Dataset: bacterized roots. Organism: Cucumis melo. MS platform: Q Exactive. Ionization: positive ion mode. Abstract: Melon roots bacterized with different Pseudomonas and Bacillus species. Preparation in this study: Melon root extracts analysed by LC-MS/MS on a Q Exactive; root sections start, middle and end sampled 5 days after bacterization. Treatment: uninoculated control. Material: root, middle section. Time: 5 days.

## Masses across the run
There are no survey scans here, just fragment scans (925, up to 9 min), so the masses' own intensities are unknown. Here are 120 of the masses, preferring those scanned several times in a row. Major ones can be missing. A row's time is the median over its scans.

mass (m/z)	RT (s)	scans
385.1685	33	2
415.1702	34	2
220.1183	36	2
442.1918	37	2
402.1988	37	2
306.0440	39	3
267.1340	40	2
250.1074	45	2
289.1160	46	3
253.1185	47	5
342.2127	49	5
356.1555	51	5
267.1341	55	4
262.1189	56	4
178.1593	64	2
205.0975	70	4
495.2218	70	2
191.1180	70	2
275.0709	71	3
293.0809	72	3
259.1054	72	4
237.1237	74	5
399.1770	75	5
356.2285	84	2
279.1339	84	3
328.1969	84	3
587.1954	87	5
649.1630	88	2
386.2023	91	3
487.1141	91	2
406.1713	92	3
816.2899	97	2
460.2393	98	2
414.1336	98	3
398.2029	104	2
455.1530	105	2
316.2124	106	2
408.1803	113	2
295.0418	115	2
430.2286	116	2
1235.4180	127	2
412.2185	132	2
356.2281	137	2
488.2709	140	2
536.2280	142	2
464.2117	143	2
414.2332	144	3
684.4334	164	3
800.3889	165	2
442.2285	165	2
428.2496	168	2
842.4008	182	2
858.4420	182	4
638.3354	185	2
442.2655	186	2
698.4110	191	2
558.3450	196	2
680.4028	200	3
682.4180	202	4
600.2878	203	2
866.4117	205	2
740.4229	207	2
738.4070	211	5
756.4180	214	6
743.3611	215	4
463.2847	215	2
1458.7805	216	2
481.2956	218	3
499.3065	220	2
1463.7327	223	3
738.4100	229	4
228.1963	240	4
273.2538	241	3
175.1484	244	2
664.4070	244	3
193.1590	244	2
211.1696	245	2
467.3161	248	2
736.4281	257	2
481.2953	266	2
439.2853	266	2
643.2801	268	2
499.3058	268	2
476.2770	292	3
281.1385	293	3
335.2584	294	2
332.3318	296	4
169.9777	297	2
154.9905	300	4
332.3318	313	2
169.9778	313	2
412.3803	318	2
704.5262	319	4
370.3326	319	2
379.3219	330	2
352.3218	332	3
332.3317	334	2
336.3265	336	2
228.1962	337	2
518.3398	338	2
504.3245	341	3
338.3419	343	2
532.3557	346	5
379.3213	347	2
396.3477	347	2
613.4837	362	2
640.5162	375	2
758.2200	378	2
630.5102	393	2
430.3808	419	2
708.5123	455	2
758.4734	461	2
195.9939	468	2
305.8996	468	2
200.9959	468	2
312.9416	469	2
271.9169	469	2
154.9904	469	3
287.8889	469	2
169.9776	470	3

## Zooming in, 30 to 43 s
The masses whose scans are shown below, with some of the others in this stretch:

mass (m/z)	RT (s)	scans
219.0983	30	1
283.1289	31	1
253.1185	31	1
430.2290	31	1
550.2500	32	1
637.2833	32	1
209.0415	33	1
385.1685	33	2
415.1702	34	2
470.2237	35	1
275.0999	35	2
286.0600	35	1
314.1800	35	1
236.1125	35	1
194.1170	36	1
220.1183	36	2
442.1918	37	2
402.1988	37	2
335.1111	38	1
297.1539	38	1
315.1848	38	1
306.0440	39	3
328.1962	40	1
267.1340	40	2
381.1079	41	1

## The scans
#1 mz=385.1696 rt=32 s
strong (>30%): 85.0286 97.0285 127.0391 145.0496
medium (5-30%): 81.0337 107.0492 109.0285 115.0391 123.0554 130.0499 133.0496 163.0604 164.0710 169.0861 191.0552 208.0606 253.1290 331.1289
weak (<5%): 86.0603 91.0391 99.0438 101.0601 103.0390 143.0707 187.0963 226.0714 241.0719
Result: Fragment formulas: 145.0496 C6H9O4+, 133.0496 C5H9O4+, 127.0391 C6H7O3+, 115.0391 C5H7O3+, 97.0285 C5H5O2+, 85.0286 C4H5O2+. Likely formula C15H28O11 ([M+H]+, ion C15H29O11+). (p = 0.73)

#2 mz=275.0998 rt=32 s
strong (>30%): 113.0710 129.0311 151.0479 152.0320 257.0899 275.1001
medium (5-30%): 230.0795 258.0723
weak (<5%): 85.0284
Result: Assigned ions: 257.0899 C12H14N2NaO3+, 152.0320 C5H7NNaO3+. Tentative composition C12H16N2NaO4+. (p = 0.54).
Candidates for C12H16N2O4 [M+Na]+, with the chance of each: NC(CCC(=O)NCc1ccccc1O)C(=O)O 0.21; NC(CCC(=O)NCc1ccc(O)cc1)C(=O)O 0.10; other 0.69

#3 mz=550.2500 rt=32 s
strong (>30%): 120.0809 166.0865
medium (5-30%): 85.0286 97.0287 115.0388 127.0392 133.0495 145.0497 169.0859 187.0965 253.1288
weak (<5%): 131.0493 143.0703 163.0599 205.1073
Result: Tentative formulas, best first: C24H40NO13+, score 0.90. If right, neutral C24H36O13, [M+NH4]+. Under C24H40NO13+: assigned ions: 166.0865 C9H12NO2+, 145.0497 C6H9O4+, 85.0286 C4H5O2+.

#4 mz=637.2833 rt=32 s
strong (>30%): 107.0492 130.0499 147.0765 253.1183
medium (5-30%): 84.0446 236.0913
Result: Tentative formulas, best first: C27H45N2O15+, score 0.31. By mass alone: 147.0765 C5H11N2O3+, 130.0499 C5H8NO3+, 107.0492 C7H7O+, 84.0446 C4H6NO+.

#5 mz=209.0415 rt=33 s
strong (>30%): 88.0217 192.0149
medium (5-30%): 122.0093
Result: Fragments: 192.0149 C6H10NO2S2+, 122.0093 C3H8NS2+, 88.0217 C3H6NS+. [M+H]+ of C6H12N2O2S2, probably 2-amino-3-(dimethylcarbamothioylsulfanyl)propanoic acid, CN(C)C(=S)SCC(N)C(=O)O. (p = 0.75). Class: Carboxylic acids and derivatives.
Candidates for C6H12N2O2S2 [M+H]+, with the chance of each: 2-amino-3-(dimethylcarbamothioylsulfanyl)propanoic acid, CN(C)C(=S)SCC(N)C(=O)O 0.75; other 0.25

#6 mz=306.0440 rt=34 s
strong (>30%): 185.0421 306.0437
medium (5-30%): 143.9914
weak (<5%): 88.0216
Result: [M+Na]+ of C9H17NO5S2, probably CN(C)C(=S)SC1OC(CO)C(O)C(O)C1O. (p = 0.75).
Candidates for C9H17NO5S2 [M+Na]+, with the chance of each: CN(C)C(=S)SC1OC(CO)C(O)C(O)C1O 0.75; other 0.25

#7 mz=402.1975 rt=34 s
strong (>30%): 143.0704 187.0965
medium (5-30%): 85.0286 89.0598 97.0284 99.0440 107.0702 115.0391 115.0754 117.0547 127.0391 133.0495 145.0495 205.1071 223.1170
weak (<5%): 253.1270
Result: Fragment formulas: 205.1071 C9H17O5+, 187.0965 C9H15O4+, 143.0704 C7H11O3+, 115.0754 C6H11O2+, 89.0598 C4H9O2+, 85.0286 C4H5O2+. Likely formula C15H28O11 ([M+NH4]+, ion C15H32NO11+). (p = 0.81)

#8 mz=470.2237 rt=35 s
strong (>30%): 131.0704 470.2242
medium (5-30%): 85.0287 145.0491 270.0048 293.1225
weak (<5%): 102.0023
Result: Fragment formulas: 293.1225 C12H21O8+, 145.0491 C6H9O4+, 131.0704 C6H11O3+. Likely formula C19H32O12 ([M+NH4]+, ion C19H36NO12+). (p = 0.71)

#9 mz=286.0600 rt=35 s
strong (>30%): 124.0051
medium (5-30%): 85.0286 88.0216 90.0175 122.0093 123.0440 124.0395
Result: By mass alone: 124.0395 C6H6NO2+, 123.0440 C7H7O2+, 85.0286 C4H5O2+.

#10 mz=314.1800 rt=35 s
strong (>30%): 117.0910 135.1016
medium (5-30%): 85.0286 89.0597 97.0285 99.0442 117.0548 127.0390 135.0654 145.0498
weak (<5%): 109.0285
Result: Tentative composition C12H28NO8+. (p = 0.60)

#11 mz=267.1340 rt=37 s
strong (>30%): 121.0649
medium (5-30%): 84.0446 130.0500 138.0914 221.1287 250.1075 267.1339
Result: Assigned product ions: 250.1075 C13H16NO4+, 138.0914 C8H12NO+, 121.0649 C8H9O+. [M+H]+ of C13H18N2O4, probably gamma-glutamyltyramine, NC(CCC(=O)NCCc1ccc(O)cc1)C(=O)O. (p = 0.72). Class: Carboxylic acids and derivatives.
Candidates for C13H18N2O4 [M+H]+, with the chance of each: gamma-glutamyltyramine, NC(CCC(=O)NCCc1ccc(O)cc1)C(=O)O 0.72; NC(=O)CCC(NCCc1ccc(O)cc1)C(=O)O 0.03; other 0.25

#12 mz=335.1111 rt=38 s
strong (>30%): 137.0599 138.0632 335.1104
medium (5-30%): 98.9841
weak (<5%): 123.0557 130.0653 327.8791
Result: Tentative composition C12H24KO8+. Another ion of the same compound would help confirm this.

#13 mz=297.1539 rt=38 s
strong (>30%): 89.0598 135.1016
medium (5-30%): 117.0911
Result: Peaks explained: 135.1016 C6H15O3+, 89.0598 C4H9O2+. Tentative composition C12H25O8+. (p = 0.63)

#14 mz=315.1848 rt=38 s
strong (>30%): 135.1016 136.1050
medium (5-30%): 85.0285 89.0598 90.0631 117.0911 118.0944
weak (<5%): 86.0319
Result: Likely formula C12H24O8 ([M+NH4]+, ion C12H28NO8+). (p = 0.92) Class: Organooxygen compounds. What was isolated is the M+1 isotope of that ion.

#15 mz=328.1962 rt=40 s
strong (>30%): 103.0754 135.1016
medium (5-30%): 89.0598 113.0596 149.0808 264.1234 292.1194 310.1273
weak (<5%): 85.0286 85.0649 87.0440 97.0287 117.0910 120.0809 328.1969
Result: Tentative formulas, best first: C13H30NO8+, score 0.39. By mass alone: 135.1016 C6H15O3+, 103.0754 C5H11O2+, 89.0598 C4H9O2+.

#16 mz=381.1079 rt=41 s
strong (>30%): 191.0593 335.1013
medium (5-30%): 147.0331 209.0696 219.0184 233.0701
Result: Likely metal adduct ion. This scan alone may not settle the call. (p = 0.68)

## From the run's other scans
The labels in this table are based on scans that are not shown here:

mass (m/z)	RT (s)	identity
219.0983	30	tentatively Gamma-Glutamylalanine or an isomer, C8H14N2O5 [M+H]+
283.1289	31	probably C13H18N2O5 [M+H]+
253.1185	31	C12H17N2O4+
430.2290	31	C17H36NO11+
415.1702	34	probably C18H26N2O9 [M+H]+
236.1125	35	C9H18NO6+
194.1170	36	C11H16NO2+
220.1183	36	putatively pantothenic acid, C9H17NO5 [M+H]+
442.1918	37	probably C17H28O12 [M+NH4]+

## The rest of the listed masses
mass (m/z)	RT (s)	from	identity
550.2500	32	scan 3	unassigned
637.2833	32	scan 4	unassigned
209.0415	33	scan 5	likely 2-amino-3-(dimethylcarbamothioylsulfanyl)propanoic acid, C6H12N2O2S2 [M+H]+
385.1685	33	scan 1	probably C15H28O11 [M+H]+
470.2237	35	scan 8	probably C19H32O12 [M+NH4]+
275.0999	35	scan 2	tentatively C12H16N2NaO4+
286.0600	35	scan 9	unassigned
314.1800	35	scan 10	tentatively C12H28NO8+
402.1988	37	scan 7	probably C15H28O11 [M+NH4]+
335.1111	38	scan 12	tentatively C12H24KO8+
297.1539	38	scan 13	tentatively C12H25O8+
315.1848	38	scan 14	perhaps an isotope peak of C12H28NO8+
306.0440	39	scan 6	likely CN(C)C(=S)SC1OC(CO)C(O)C(O)C1O, C9H17NO5S2 [M+Na]+
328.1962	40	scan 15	unassigned
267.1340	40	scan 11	likely gamma-glutamyltyramine, C13H18N2O4 [M+H]+
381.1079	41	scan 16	probably a metal adduct ion